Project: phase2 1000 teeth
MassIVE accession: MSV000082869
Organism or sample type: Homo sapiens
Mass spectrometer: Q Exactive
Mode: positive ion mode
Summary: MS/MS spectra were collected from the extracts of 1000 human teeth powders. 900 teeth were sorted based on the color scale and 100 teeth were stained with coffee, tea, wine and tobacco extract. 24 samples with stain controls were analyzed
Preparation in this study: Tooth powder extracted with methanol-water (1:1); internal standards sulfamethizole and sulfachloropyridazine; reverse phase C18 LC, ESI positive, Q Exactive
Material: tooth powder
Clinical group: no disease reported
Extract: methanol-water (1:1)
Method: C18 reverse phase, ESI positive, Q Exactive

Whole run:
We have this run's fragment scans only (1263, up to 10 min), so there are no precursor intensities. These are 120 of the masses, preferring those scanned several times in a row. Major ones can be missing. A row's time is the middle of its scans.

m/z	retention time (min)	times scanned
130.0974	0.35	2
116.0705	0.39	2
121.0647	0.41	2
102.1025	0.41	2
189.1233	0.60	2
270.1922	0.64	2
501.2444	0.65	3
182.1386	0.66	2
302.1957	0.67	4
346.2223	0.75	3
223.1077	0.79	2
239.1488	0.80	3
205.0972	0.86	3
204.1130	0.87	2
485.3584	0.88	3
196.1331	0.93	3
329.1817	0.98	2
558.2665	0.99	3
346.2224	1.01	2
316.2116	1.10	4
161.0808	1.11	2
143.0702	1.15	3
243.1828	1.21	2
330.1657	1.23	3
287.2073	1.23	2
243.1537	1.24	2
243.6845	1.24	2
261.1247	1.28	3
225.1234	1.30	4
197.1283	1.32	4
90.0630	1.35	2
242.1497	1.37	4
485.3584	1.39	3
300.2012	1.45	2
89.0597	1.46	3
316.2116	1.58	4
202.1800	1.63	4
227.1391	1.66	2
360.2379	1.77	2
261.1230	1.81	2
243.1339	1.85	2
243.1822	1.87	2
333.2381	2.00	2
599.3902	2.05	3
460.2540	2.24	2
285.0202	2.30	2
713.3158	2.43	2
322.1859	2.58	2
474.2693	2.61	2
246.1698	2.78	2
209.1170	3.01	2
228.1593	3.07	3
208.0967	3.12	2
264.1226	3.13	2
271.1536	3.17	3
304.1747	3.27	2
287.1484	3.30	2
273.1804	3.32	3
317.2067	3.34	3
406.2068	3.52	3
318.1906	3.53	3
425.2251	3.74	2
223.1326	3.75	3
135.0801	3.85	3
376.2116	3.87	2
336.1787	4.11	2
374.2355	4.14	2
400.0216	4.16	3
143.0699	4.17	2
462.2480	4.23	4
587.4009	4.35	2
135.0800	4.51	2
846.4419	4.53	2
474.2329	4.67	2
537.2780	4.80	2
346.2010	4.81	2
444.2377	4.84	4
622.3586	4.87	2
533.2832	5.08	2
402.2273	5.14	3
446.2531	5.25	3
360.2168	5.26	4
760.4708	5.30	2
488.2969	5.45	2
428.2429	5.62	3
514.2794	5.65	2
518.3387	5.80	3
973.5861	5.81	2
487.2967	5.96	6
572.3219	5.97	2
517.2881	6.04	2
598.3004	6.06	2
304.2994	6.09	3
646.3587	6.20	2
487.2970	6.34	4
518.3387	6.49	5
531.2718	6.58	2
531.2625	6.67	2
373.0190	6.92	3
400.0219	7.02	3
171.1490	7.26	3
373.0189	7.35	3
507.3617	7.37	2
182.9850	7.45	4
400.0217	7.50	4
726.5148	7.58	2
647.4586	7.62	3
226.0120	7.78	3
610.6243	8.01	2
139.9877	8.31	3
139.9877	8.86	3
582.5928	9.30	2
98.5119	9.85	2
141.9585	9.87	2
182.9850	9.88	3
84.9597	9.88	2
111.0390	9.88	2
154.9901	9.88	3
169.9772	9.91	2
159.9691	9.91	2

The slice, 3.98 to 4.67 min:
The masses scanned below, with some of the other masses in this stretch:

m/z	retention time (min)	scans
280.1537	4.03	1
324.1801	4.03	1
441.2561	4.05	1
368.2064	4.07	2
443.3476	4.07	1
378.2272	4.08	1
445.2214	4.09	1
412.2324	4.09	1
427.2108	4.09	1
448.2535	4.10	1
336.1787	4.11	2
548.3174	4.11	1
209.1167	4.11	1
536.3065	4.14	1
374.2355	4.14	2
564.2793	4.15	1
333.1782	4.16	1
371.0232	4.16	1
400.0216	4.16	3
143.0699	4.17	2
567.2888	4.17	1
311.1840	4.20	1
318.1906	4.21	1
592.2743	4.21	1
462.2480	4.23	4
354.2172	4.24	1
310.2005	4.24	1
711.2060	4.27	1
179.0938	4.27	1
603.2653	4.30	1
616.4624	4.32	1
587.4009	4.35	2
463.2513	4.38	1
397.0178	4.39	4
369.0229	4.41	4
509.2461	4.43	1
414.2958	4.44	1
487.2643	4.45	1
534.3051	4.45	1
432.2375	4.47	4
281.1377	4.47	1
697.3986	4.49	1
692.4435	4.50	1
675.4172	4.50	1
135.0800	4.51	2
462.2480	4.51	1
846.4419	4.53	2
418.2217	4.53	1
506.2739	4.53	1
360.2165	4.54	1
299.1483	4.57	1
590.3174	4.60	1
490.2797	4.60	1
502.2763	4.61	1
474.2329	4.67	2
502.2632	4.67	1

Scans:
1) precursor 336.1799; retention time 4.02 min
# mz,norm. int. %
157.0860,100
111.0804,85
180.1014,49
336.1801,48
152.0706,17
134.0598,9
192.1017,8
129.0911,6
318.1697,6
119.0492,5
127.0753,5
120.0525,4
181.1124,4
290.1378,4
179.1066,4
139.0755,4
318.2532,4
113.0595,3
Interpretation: Ion C18H26NO5+, likely [M+H]+ of C18H25NO5; structure open. Estimated probability 0.81.
Peaks: 336.1801 = C18H26NO5+ (precursor); 318.1697 = C18H24NO4+; 290.1378 = C16H20NO4+; 192.1017 = C11H14NO2+; 180.1014 = C10H14NO2+; 157.0860 = C8H13O3+; 152.0706 = C8H10NO2+; 134.0598 = C8H8NO+; 129.0911 = C7H13O2+; 127.0753 = C7H11O2+; 119.0492 = C8H7O+; 111.0804 = C7H11O+

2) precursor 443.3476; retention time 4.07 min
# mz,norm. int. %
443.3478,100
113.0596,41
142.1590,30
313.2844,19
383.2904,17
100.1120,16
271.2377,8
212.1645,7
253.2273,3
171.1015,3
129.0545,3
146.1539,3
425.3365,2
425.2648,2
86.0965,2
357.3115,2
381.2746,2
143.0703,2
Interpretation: Composition C24H47N2O5+; not identified further. Estimated probability 0.94.
Peaks: 443.3478 = C24H47N2O5+ (precursor); 425.3365 = C24H45N2O4+; 383.2904 = C21H39N2O4+; 357.3115 = C20H41N2O3+; 313.2844 = C18H37N2O2+; 271.2377 = C15H31N2O2+; 253.2273 = C15H29N2O+; 212.1645 = C12H22NO2+; 171.1015 = C9H15O3+; 146.1539 = C8H20NO+; 142.1590 = C9H20N+; 129.0545 = C6H9O3+; 113.0596 = C6H9O2+; 100.1120 = C6H14N+; 86.0965 = C5H12N+

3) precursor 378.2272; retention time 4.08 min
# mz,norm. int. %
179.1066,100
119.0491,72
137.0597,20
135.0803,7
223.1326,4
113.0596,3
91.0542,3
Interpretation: Composition C21H32NO5+; not identified further. Estimated probability 0.99. Class: Benzene and substituted derivatives.
Peaks: 179.1066 = C11H15O2+; 137.0597 = C8H9O2+; 135.0803 = C9H11O+; 119.0491 = C8H7O+

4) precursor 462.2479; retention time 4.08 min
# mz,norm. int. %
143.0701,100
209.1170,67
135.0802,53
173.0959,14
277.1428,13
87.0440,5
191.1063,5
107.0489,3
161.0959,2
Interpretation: Ion C25H36NO7+, likely [M+NH4]+ of C25H32O7; structure open. Estimated probability 0.99. Class: Benzene and substituted derivatives.
Peaks: 277.1428 = C16H21O4+; 209.1170 = C12H17O3+; 191.1063 = C12H15O2+; 173.0959 = C12H13O+; 143.0701 = C7H11O3+; 135.0802 = C9H11O+; 87.0440 = C4H7O2+
Chance of each structure for C25H32O7 [M+NH4]+: C=C(C)C(=O)OCC(O)COc1ccc(C(C)(C)c2ccc(OCC(O)CO)cc2)cc1 (in silico), p=23%; something else, p=77%

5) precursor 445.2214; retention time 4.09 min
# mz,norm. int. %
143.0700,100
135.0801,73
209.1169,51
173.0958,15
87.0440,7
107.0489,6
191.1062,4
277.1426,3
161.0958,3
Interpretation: Ion C25H33O7+, likely [M+H]+ of C25H32O7; structure open. Estimated probability 0.98. Class: Benzene and substituted derivatives.
Peaks: 209.1169 = C12H17O3+; 191.1062 = C12H15O2+; 173.0958 = C12H13O+; 143.0700 = C7H11O3+; 135.0801 = C9H11O+; 107.0489 = C7H7O+; 87.0440 = C4H7O2+
Chance of each structure for C25H32O7 [M+H]+: C=C(C)C(=O)OCC(O)COc1ccc(C(C)(C)c2ccc(OCC(O)CO)cc2)cc1 (in silico), p=19%; CC=CC(=O)OCC(O)COc1ccc(C(C)(C)c2ccc(OCC(O)CO)cc2)cc1 (in silico), p=3%; something else, p=78%

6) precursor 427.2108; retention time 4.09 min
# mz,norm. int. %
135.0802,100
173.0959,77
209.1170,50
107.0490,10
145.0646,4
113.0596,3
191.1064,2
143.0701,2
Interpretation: Comes out with scan 5, and the two masses fit one molecule, C25H32O7, as [M+H]+ there and [M+H-H2O]+ here. That would make the ion C25H31O6+.
Peaks: 209.1170 = C12H17O3+; 173.0959 = C12H13O+; 135.0802 = C9H11O+; 107.0490 = C7H7O+

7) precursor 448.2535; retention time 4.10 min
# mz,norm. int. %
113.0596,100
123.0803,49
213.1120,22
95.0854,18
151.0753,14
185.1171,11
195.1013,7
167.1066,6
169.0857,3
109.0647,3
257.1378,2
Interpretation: Ion C21H38NO9+, likely [M+NH4]+ of C21H34O9; structure open. Estimated probability 0.98. Class: Carboxylic acids and derivatives.
Peaks: 213.1120 = C11H17O4+; 195.1013 = C11H15O3+; 185.1171 = C10H17O3+; 167.1066 = C10H15O2+; 151.0753 = C9H11O2+; 123.0803 = C8H11O+; 113.0596 = C6H9O2+; 95.0854 = C7H11+

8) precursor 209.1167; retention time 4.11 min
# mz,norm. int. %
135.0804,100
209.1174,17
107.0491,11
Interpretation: Composition C12H17O3+; not identified further. Estimated probability 0.99.
Peaks: 209.1174 = C12H17O3+ (precursor); 135.0804 = C9H11O+; 107.0491 = C7H7O+

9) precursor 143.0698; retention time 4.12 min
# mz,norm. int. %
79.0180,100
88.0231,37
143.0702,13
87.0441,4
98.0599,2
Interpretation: Composition C7H11O3+; not identified further. Estimated probability 0.98.
Peaks: 143.0702 = C7H11O3+ (precursor); 87.0441 = C4H7O2+; 79.0180 = C5H3O+
Chance of each structure for C7H10O3 [M+H]+: Glycidyl methacrylate, C=C(C)C(=O)OCC1CO1, p=15%; Diallyl carbonate, C=CCOC(=O)OCC=C, p=4%; something else, p=81%

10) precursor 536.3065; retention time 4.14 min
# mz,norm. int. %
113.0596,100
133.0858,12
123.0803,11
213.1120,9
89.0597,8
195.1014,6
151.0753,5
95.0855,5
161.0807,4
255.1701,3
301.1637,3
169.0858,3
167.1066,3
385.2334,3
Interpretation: Ion C25H46NO11+, likely [M+NH4]+ of C25H42O11; structure open. Estimated probability 0.77.
Peaks: 213.1120 = C11H17O4+; 195.1014 = C11H15O3+; 151.0753 = C9H11O2+; 133.0858 = C6H13O3+; 123.0803 = C8H11O+; 113.0596 = C6H9O2+; 95.0855 = C7H11+; 89.0597 = C4H9O2+

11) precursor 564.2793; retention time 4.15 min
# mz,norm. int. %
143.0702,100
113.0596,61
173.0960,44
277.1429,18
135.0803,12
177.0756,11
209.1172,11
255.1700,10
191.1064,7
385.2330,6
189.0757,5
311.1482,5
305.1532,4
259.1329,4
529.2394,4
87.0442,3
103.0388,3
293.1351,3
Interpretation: Ion C29H42NO10+, likely [M+NH4]+ of C29H38O10; structure open. Estimated probability 0.97. Class: Benzene and substituted derivatives.
Peaks: 311.1482 = C16H23O6+; 305.1532 = C21H21O2+; 277.1429 = C16H21O4+; 259.1329 = C16H19O3+; 209.1172 = C12H17O3+; 191.1064 = C12H15O2+; 189.0757 = C8H13O5+; 177.0756 = C7H13O5+; 173.0960 = C12H13O+; 143.0702 = C7H11O3+; 135.0803 = C9H11O+; 113.0596 = C6H9O2+

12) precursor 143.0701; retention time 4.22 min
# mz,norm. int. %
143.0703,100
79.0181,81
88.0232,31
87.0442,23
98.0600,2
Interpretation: Composition C7H11O3+; not identified further. May be an in-source fragment. Estimated probability 0.98.
Peaks: 143.0703 = C7H11O3+ (precursor); 87.0442 = C4H7O2+; 79.0181 = C5H3O+

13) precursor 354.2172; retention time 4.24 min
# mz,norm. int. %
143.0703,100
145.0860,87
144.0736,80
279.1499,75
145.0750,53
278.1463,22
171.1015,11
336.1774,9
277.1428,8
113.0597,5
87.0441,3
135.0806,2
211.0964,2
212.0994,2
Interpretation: Fragments with one fitting formula: 145.0860 C7H13O3+, 143.0703 C7H11O3+.

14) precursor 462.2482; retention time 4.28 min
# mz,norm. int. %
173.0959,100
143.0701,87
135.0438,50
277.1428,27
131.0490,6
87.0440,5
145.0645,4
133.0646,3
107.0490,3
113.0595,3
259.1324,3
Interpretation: Ion C25H36NO7+, likely [M+NH4]+ of C25H32O7; structure open. Estimated probability 0.99. Class: Benzene and substituted derivatives.
Peaks: 277.1428 = C16H21O4+; 173.0959 = C12H13O+; 143.0701 = C7H11O3+; 135.0438 = C8H7O2+; 131.0490 = C9H7O+; 87.0440 = C4H7O2+
Chance of each structure for C25H32O7 [M+NH4]+: C=C(C)C(=O)OCC(O)COc1ccc(C(C)(C)c2ccc(OCC(O)CO)cc2)cc1 (in silico), p=22%; something else, p=78%

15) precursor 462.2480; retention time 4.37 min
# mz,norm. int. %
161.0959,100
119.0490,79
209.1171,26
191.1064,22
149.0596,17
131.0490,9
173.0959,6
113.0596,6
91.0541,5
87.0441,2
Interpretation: Ion C25H36NO7+, likely [M+NH4]+ of C25H32O7; structure open. Estimated probability 0.95.
Peaks: 209.1171 = C12H17O3+; 191.1064 = C12H15O2+; 173.0959 = C12H13O+; 161.0959 = C11H13O+; 149.0596 = C9H9O2+; 131.0490 = C9H7O+; 119.0490 = C8H7O+; 113.0596 = C6H9O2+; 91.0541 = C7H7+

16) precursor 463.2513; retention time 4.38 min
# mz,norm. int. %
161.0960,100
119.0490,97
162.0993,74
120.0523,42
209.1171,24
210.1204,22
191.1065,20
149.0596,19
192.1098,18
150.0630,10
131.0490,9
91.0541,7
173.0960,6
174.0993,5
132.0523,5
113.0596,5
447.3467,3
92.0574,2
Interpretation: Ion C25H36NO7+, likely [M+NH4]+ of C25H32O7; structure open. What was isolated is the M+1 isotope of that ion. Estimated probability 0.70.

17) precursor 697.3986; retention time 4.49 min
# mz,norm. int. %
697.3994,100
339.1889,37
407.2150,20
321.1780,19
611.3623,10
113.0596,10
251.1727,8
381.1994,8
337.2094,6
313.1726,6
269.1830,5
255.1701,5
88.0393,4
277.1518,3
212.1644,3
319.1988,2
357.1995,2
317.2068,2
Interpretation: Ion formula probably C32H58N4NaO11+. Estimated probability 0.53.
Peaks: 697.3994 = C32H58N4NaO11+ (precursor); 357.1995 = C15H30N2NaO6+; 339.1889 = C15H28N2NaO5+; 317.2068 = C15H29N2O5+; 277.1518 = C13H22N2NaO3+; 269.1830 = C12H26N2NaO3+; 255.1701 = C13H23N2O3+; 251.1727 = C12H24N2NaO2+; 212.1644 = C12H22NO2+; 113.0596 = C6H9O2+; 88.0393 = C3H6NO2+

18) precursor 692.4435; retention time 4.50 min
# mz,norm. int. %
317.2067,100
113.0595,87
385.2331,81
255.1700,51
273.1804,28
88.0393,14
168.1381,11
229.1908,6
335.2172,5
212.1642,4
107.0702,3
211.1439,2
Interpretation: Ion C32H62N5O11+, likely [M+NH4]+ of C32H58N4O11; structure open. Estimated probability 0.84. Class: Carboxylic acids and derivatives.
Peaks: 385.2331 = C19H33N2O6+; 335.2172 = C15H31N2O6+; 317.2067 = C15H29N2O5+; 273.1804 = C13H25N2O4+; 255.1700 = C13H23N2O3+; 229.1908 = C12H25N2O2+; 212.1642 = C12H22NO2+; 168.1381 = C10H18NO+; 113.0595 = C6H9O2+; 88.0393 = C3H6NO2+

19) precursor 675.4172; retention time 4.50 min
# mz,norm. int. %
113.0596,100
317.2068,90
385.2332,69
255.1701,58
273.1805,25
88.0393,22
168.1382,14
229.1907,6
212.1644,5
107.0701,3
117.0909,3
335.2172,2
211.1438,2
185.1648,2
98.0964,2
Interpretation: Elutes with scan 18, and together they fit one molecule, C32H58N4O11, as [M+NH4]+ there and [M+H]+ here. Going by this scan only: Fragments with one fitting formula: 168.1382 C10H18NO+, 113.0596 C6H9O2+, 88.0393 C3H6NO2+.

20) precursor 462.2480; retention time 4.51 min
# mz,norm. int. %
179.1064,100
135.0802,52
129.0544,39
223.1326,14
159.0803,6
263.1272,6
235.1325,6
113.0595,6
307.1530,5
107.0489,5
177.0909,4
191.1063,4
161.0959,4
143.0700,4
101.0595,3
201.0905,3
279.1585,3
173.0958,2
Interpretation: Ion C25H36NO7+, likely [M+NH4]+ of C25H32O7; structure open. Estimated probability 0.98. Class: Benzene and substituted derivatives.
Peaks: 307.1530 = C17H23O5+; 263.1272 = C15H19O4+; 235.1325 = C14H19O3+; 223.1326 = C13H19O3+; 191.1063 = C12H15O2+; 179.1064 = C11H15O2+; 177.0909 = C11H13O2+; 159.0803 = C11H11O+; 135.0802 = C9H11O+; 129.0544 = C6H9O3+; 113.0595 = C6H9O2+; 107.0489 = C7H7O+

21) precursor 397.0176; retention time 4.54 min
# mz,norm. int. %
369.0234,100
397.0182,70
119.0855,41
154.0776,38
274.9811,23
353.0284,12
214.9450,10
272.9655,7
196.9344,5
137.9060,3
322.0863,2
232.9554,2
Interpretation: Mass differences fit CO to 369.0234, CO2 to 353.0284. Fragments with one fitting formula: 119.0855 C9H11+. Tentative formulas, best first: C19H14BrN2O3+ 0.32.

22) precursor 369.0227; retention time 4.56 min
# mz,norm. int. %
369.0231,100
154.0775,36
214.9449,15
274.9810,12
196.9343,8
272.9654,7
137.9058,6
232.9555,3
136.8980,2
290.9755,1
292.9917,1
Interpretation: Reads as inorganic or metal-containing ion. Estimated probability 0.80.

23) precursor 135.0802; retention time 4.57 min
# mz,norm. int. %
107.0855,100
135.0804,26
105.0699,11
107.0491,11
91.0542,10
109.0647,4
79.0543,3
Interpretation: Composition C9H11O+; not identified further. Estimated probability 1.00. Class: Benzene and substituted derivatives.
Peaks: 135.0804 = C9H11O+ (precursor); 109.0647 = C7H9O+; 107.0855 = C8H11+; 107.0491 = C7H7O+; 105.0699 = C8H9+; 91.0542 = C7H7+

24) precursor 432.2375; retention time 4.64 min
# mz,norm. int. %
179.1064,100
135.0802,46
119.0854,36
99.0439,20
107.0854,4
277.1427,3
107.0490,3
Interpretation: Composition C24H34NO6+; not identified further. Estimated probability 0.99.
Peaks: 179.1064 = C11H15O2+; 135.0802 = C9H11O+; 119.0854 = C9H11+; 99.0439 = C5H7O2+

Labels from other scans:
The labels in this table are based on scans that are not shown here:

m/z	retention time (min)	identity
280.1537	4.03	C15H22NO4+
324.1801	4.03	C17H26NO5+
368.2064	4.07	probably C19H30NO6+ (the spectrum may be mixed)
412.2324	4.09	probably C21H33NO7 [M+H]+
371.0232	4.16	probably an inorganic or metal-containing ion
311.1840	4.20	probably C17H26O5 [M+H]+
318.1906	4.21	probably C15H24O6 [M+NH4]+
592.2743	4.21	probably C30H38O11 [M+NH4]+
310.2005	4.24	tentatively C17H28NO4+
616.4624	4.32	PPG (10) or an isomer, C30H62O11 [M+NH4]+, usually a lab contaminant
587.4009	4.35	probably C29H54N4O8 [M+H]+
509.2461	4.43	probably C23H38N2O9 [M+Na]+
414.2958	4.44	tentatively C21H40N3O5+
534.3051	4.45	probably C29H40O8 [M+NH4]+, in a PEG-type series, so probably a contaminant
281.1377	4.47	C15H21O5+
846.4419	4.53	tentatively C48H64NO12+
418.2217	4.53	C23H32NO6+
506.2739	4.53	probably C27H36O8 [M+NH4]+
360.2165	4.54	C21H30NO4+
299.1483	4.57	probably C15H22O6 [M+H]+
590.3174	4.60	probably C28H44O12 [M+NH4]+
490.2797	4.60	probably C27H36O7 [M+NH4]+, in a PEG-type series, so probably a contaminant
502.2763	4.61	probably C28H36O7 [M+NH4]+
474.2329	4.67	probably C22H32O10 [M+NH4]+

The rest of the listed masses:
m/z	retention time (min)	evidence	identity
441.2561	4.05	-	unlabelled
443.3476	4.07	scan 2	C24H47N2O5+
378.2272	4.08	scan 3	C21H32NO5+, in a PEG-type series, so probably a contaminant
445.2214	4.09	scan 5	probably C25H32O7 [M+H]+
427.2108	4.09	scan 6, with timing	probably [M+H-H2O]+ of the molecule that gives 445.2214 (C25H32O7)
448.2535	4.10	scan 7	probably C21H34O9 [M+NH4]+
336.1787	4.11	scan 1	probably C18H25NO5 [M+H]+
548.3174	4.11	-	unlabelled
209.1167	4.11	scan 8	C12H17O3+
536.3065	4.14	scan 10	probably C25H42O11 [M+NH4]+
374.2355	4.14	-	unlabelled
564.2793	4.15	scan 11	probably C29H38O10 [M+NH4]+
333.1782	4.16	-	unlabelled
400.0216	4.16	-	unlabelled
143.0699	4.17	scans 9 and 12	C7H11O3+
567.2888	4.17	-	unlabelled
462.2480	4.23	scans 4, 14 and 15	probably C25H32O7 [M+NH4]+
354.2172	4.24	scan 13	unlabelled
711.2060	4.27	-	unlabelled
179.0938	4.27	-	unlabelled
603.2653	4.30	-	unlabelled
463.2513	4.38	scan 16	perhaps an isotope peak of C25H36NO7+
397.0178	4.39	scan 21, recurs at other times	unlabelled (perhaps background, or a peak's tail)
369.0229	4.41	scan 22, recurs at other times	probably an inorganic or metal-containing ion (perhaps background, or a peak's tail)
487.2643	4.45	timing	probably [M+H]+ of the molecule that gives 509.2461 (C23H38N2O9)
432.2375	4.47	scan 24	C24H34NO6+
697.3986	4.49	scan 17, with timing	probably [M+Na]+ of the molecule that gives 692.4435 (C32H58N4O11)
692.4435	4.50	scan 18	probably C32H58N4O11 [M+NH4]+
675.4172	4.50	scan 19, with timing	probably [M+H]+ of the molecule that gives 692.4435 (C32H58N4O11)
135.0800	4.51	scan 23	C9H11O+
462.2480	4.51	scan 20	probably C25H32O7 [M+NH4]+
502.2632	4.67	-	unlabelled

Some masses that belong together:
- At 4.09 min, 2 masses probably come from one molecule, C25H32O7: 445.2214 [M+H]+ and 427.2108 [M+H-H2O]+.
- At 4.43 min, 2 masses probably come from one molecule, C23H38N2O9: 509.2461 [M+Na]+ and 487.2643 [M+H]+.
- At 4.50 min, 3 masses probably come from one molecule, C32H58N4O11: 692.4435 [M+NH4]+, 675.4172 [M+H]+ and 697.3986 [M+Na]+.